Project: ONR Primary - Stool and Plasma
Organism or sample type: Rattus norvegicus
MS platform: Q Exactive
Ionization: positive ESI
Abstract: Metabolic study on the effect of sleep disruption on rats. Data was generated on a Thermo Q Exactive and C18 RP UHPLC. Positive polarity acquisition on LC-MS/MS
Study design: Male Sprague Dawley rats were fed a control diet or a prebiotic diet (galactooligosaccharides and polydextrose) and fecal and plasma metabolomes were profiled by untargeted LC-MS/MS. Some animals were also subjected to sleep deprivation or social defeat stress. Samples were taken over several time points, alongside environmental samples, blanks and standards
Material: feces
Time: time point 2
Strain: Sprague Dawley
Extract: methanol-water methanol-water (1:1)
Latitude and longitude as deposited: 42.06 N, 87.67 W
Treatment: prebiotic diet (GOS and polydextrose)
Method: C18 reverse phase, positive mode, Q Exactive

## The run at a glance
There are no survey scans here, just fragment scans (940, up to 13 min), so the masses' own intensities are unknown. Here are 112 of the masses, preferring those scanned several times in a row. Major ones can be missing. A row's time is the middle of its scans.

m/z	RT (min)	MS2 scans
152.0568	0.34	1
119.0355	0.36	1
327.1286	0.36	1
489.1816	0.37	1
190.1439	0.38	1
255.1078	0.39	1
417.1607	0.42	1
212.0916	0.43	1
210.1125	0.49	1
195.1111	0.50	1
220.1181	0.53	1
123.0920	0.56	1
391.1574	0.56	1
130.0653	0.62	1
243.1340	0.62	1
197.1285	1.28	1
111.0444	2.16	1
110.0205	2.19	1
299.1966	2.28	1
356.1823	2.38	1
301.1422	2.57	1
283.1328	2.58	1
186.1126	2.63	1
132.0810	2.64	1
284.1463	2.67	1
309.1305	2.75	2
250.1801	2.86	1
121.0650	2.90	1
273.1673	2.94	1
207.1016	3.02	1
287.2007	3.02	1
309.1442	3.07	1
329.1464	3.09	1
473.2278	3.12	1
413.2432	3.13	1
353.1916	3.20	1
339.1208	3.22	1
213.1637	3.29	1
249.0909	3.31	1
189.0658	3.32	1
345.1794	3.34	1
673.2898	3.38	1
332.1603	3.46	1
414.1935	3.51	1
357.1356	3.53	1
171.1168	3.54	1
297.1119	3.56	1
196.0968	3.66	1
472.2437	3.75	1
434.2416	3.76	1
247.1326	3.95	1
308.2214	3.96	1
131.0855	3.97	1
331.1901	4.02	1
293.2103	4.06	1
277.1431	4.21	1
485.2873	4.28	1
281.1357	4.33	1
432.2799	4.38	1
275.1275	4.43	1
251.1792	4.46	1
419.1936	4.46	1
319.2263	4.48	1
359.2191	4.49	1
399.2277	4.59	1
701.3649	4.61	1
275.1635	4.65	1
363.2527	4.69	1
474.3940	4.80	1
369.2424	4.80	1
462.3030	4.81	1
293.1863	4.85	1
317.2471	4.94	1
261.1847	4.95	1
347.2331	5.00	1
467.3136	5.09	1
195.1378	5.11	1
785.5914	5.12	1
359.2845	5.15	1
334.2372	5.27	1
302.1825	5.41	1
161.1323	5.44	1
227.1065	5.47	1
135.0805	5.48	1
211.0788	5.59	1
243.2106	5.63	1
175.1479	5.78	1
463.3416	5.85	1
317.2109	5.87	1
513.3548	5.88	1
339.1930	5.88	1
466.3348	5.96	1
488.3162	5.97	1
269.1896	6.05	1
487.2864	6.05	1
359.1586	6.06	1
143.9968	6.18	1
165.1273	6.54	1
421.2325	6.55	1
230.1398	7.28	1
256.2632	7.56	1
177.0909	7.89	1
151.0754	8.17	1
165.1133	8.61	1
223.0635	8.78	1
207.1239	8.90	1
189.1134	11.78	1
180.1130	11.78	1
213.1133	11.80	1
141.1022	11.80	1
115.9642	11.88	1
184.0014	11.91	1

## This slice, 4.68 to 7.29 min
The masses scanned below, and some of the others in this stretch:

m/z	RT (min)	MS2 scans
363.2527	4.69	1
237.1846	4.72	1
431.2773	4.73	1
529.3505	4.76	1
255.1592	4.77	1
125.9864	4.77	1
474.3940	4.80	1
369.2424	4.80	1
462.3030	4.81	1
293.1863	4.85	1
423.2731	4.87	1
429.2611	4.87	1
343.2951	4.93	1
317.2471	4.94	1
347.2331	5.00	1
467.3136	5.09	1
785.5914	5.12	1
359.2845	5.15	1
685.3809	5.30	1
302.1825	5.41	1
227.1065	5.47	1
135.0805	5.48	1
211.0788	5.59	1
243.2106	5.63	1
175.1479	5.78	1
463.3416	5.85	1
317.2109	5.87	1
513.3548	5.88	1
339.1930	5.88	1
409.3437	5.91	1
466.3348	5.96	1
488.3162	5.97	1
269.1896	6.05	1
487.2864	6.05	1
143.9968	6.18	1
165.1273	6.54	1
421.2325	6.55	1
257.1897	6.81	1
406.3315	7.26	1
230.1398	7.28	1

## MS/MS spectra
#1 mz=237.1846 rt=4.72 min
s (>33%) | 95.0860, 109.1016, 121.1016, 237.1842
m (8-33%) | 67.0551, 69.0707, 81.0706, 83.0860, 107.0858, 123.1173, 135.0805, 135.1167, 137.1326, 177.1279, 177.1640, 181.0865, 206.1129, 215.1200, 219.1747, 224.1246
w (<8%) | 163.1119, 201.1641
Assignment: Likely formula C15H24O2 ([M+H]+, ion C15H25O2+).
Structure candidates for C15H24O2 [M+H]+, most likely first:
farnesoic acid, CC(C)=CCCC(C)=CCCC(C)=CC(=O)O: 0.09
Sanghuanglin, C=C1CCCC(C)(C)C1CCC(C)=CC(=O)O: 0.05
other: 0.86
Peaks:
237.1842 = C15H25O2+ precursor
219.1747 = C15H23O+ (loss of H2O)
201.1641 = C15H21+ (loss of 2 H2O)
177.1640 = C13H21+ (loss of C2H4O2)
177.1279 = C12H17O+ (loss of C3H8O)
163.1119 = C11H15O+ (loss of C4H10O)
137.1326 = C10H17+ (loss of C5H8O2)
135.1167 = C10H15+ (loss of C5H10O2)
135.0805 = C9H11O+ (loss of C6H14O)
123.1173 = C9H15+ (loss of C6H10O2)
121.1016 = C9H13+ (loss of C6H12O2)
109.1016 = C8H13+ (loss of C7H12O2)
107.0858 = C8H11+ (loss of C7H14O2)
95.0860 = C7H11+ (loss of C8H14O2)
83.0860 = C6H11+ (loss of C9H14O2)
81.0706 = C6H9+ (loss of C9H16O2)
69.0707 = C5H9+ (loss of C10H16O2)
67.0551 = C5H7+ (loss of C10H18O2)

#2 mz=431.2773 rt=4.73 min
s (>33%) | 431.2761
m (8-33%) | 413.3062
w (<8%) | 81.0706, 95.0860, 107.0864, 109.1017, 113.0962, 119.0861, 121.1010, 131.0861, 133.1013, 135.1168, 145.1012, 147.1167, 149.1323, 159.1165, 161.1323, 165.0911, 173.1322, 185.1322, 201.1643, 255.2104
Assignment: Likely formula C24H40O5 ([M+Na]+, ion C24H40NaO5+).
Peaks:
431.2761 = C24H40NaO5+ precursor
255.2104 = C19H27+
201.1643 = C15H21+
185.1322 = C14H17+
173.1322 = C13H17+
165.0911 = C10H13O2+
161.1323 = C12H17+
159.1165 = C12H15+
149.1323 = C11H17+
147.1167 = C11H15+
145.1012 = C11H13+
135.1168 = C10H15+
133.1013 = C10H13+
131.0861 = C10H11+
121.1010 = C9H13+
119.0861 = C9H11+
113.0962 = C7H13O+
109.1017 = C8H13+
107.0864 = C8H11+
95.0860 = C7H11+
81.0706 = C6H9+

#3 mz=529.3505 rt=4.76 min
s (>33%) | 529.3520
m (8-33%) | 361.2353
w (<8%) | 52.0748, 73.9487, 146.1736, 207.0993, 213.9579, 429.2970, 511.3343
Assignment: Best ion formula, uncertain: C30H50NaO6+.
Peaks:
529.3520 = C30H50NaO6+ precursor
429.2970 = C25H42NaO4+ (loss of C5H8O2)
361.2353 = C20H34NaO4+ (loss of C10H16O2)
207.0993 = C10H16NaO3+

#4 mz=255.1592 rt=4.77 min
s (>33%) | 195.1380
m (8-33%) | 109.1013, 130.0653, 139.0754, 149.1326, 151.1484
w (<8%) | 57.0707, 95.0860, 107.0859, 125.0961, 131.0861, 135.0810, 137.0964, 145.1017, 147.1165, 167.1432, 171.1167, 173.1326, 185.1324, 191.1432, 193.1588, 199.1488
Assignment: Likely formula C14H22O4 ([M+H]+, ion C14H23O4+).
Peaks:
195.1380 = C12H19O2+ (loss of C2H4O2)
193.1588 = C13H21O+ (loss of CH2O3)
191.1432 = C13H19O+ (loss of CH2O2 + H2O)
173.1326 = C13H17+
171.1167 = C13H15+
167.1432 = C11H19O+ (loss of C3H4O3)
151.1484 = C11H19+ (loss of C3H4O4)
149.1326 = C11H17+ (loss of C3H6O4)
147.1165 = C11H15+ (loss of C3H8O4)
145.1017 = C11H13+
139.0754 = C8H11O2+ (loss of C6H12O2)
137.0964 = C9H13O+ (loss of C5H10O3)
135.0810 = C9H11O+ (loss of C5H12O3)
131.0861 = C10H11+
125.0961 = C8H13O+ (loss of C6H10O3)
109.1013 = C8H13+ (loss of C6H10O4)
107.0859 = C8H11+ (loss of C6H12O4)
95.0860 = C7H11+ (loss of C7H12O4)
57.0707 = C4H9+ (loss of C10H14O4)

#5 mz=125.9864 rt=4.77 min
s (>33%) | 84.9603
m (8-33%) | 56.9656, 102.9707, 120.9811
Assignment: Reads as calcium adduct ion (CaC3H4NO2+).

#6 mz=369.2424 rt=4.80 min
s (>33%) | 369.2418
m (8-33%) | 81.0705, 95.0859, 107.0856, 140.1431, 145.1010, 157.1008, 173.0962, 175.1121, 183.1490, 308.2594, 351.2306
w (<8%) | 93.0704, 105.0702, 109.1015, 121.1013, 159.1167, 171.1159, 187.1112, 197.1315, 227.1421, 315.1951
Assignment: The ion is C24H33O3+.
Peaks:
369.2418 = C24H33O3+ precursor
315.1951 = C20H27O3+ (loss of C4H6)
187.1112 = C13H15O+ (loss of C11H18O2)
175.1121 = C12H15O+ (loss of C12H18O2)
173.0962 = C12H13O+ (loss of C12H20O2)
159.1167 = C12H15+
157.1008 = C12H13+
145.1010 = C11H13+
121.1013 = C9H13+
109.1015 = C8H13+
107.0856 = C8H11+
105.0702 = C8H9+
95.0859 = C7H11+
93.0704 = C7H9+
81.0705 = C6H9+

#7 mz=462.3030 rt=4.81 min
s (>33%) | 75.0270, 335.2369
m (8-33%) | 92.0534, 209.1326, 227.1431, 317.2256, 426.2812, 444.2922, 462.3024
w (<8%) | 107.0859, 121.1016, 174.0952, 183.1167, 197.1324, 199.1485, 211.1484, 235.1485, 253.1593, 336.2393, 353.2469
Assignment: [M+H-H2O]+ of C27H45NO4S; best candidate, uncertain: CSCCNC(=O)CCC(C)C1CCC2C3C(=O)CC4CC(O)CCC4(C)C3CC(O)C12C.
Structure candidates for C27H45NO4S [M+H-H2O]+, most likely first:
CSCCNC(=O)CCC(C)C1CCC2C3C(=O)CC4CC(O)CCC4(C)C3CC(O)C12C: 0.57
other: 0.43
Peaks:
462.3024 = C27H44NO3S+ precursor
444.2922 = C27H42NO2S+ (loss of H2O)
353.2469 = C24H33O2+
335.2369 = C24H31O+
253.1593 = C18H21O+
235.1485 = C18H19+
227.1431 = C16H19O+
211.1484 = C16H19+
209.1326 = C16H17+
199.1485 = C15H19+
197.1324 = C15H17+
183.1167 = C14H15+
174.0952 = C8H16NOS+
121.1016 = C9H13+
107.0859 = C8H11+
92.0534 = C3H10NS+
75.0270 = C3H7S+

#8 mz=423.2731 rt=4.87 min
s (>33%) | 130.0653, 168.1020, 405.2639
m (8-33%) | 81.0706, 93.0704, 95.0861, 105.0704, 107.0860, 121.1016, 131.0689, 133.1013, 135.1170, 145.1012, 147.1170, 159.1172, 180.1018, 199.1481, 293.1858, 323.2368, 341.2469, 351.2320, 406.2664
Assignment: Likely formula C24H38O6 ([M+H]+, ion C24H39O6+). This scan alone may not settle the call.
Peaks:
405.2639 = C24H37O5+ (loss of H2O)
351.2320 = C24H31O2+
341.2469 = C23H33O2+
323.2368 = C23H31O+
199.1481 = C15H19+
159.1172 = C12H15+
147.1170 = C11H15+
145.1012 = C11H13+
135.1170 = C10H15+
133.1013 = C10H13+
121.1016 = C9H13+
107.0860 = C8H11+
105.0704 = C8H9+
95.0861 = C7H11+
93.0704 = C7H9+
81.0706 = C6H9+

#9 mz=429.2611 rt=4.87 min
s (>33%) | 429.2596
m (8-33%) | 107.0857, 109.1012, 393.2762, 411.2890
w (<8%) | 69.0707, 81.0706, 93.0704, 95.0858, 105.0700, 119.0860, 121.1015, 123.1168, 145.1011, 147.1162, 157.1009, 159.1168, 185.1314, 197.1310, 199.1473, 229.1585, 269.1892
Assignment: Likely formula C24H38O5 ([M+Na]+, ion C24H38NaO5+).
Peaks:
429.2596 = C24H38NaO5+ precursor
229.1585 = C16H21O+
159.1168 = C12H15+
157.1009 = C12H13+
147.1162 = C11H15+
145.1011 = C11H13+
123.1168 = C9H15+
121.1015 = C9H13+
119.0860 = C9H11+
109.1012 = C8H13+
107.0857 = C8H11+
105.0700 = C8H9+
95.0858 = C7H11+
93.0704 = C7H9+
81.0706 = C6H9+
69.0707 = C5H9+

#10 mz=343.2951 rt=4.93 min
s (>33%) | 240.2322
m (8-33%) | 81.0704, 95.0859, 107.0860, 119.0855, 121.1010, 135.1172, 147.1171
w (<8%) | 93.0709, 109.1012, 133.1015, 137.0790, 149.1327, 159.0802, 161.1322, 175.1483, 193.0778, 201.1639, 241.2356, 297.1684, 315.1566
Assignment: The ion is C19H39N2O3+.
Peaks:
240.2322 = C15H30NO+ (loss of C4H9NO2)
175.1483 = C13H19+
161.1322 = C12H17+
159.0802 = C11H11O+
149.1327 = C11H17+
147.1171 = C11H15+
135.1172 = C10H15+
133.1015 = C10H13+
121.1010 = C9H13+
119.0855 = C9H11+
109.1012 = C8H13+
107.0860 = C8H11+
95.0859 = C7H11+
93.0709 = C7H9+
81.0704 = C6H9+

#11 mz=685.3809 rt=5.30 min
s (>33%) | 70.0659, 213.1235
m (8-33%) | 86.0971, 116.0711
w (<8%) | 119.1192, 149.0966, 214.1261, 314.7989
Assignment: Best ion formula, uncertain: C36H53N4O9+. Another ion of the same compound would help confirm this.
Peaks:
213.1235 = C10H17N2O3+
149.0966 = C10H13O+
116.0711 = C5H10NO2+
86.0971 = C5H12N+
70.0659 = C4H8N+

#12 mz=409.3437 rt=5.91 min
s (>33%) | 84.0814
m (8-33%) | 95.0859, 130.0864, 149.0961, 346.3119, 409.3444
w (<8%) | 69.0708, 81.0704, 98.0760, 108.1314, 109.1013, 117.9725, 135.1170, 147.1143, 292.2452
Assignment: Likely formula C24H44N2O3 ([M+H]+, ion C24H45N2O3+).
Peaks:
409.3444 = C24H45N2O3+ precursor
346.3119 = C23H40NO+ (loss of CH5NO2)
149.0961 = C10H13O+
135.1170 = C10H15+
130.0864 = C6H12NO2+
109.1013 = C8H13+
95.0859 = C7H11+
84.0814 = C5H10N+
81.0704 = C6H9+
69.0708 = C5H9+

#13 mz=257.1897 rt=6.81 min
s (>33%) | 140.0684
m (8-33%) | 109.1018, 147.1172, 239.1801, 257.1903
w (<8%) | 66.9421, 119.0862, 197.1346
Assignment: Best ion formula, uncertain: C18H25O+. Some main peaks are unassigned, so the spectrum may be mixed.

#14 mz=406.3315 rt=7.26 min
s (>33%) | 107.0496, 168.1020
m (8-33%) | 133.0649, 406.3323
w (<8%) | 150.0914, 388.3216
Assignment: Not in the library, but it fragments like 3-hydroxyoctadecanoyl 3-methoxytyramine (CCCCCCCCCCCCCCCC(O)CC(=O)NCCc1ccc(O)c(OC)c1) offset by -44.0262 = -C2H4O. Ion C25H44NO3+, neutral C25H43NO3. The formula is firmer than the structure.
Peaks:
406.3323 = C25H44NO3+ precursor
388.3216 = C25H42NO2+ (loss of H2O)
168.1020 = C9H14NO2+
107.0496 = C7H7O+

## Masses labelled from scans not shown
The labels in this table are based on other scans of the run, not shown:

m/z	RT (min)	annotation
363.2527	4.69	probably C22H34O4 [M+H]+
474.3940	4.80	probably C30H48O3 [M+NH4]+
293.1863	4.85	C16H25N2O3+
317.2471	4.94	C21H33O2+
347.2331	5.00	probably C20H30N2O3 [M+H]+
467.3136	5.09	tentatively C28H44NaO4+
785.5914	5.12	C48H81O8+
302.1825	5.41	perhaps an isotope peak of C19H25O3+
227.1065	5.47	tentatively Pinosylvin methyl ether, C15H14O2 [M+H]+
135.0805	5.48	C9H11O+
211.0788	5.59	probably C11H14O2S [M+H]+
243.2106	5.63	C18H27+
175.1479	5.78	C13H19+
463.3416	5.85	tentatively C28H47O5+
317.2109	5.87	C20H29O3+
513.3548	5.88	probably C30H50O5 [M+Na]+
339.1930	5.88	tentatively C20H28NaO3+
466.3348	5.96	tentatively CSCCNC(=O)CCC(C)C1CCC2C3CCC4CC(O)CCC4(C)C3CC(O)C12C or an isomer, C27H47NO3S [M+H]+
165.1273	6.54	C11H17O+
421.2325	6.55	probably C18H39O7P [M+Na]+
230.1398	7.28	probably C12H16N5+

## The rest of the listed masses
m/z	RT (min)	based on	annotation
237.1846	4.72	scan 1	probably C15H24O2 [M+H]+
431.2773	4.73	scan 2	probably C24H40O5 [M+Na]+
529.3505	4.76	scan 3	tentatively C30H50NaO6+
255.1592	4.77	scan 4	probably C14H22O4 [M+H]+
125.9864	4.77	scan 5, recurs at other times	probably a calcium adduct ion (perhaps background, or a peak's tail)
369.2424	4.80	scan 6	C24H33O3+
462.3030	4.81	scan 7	tentatively CSCCNC(=O)CCC(C)C1CCC2C3C(=O)CC4CC(O)CCC4(C)C3CC(O)C12C, C27H45NO4S [M+H-H2O]+
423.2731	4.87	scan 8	probably C24H38O6 [M+H]+
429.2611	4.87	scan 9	probably C24H38O5 [M+Na]+
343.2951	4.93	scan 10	C19H39N2O3+
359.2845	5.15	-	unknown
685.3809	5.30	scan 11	tentatively C36H53N4O9+
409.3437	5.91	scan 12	probably C24H44N2O3 [M+H]+
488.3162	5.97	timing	probably [M+Na]+ of the molecule that gives 466.3348 (C27H47NO3S)
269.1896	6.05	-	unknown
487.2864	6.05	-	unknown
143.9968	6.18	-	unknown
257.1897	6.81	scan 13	tentatively C18H25O+ (the spectrum may be mixed)
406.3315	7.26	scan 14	C25H44NO3+

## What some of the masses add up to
- At 5.96 min, 2 masses probably come from one molecule, tentatively CSCCNC(=O)CCC(C)C1CCC2C3CCC4CC(O)CCC4(C)C3CC(O)C12C or an isomer (C27H47NO3S): 466.3348 [M+H]+ and 488.3162 [M+Na]+.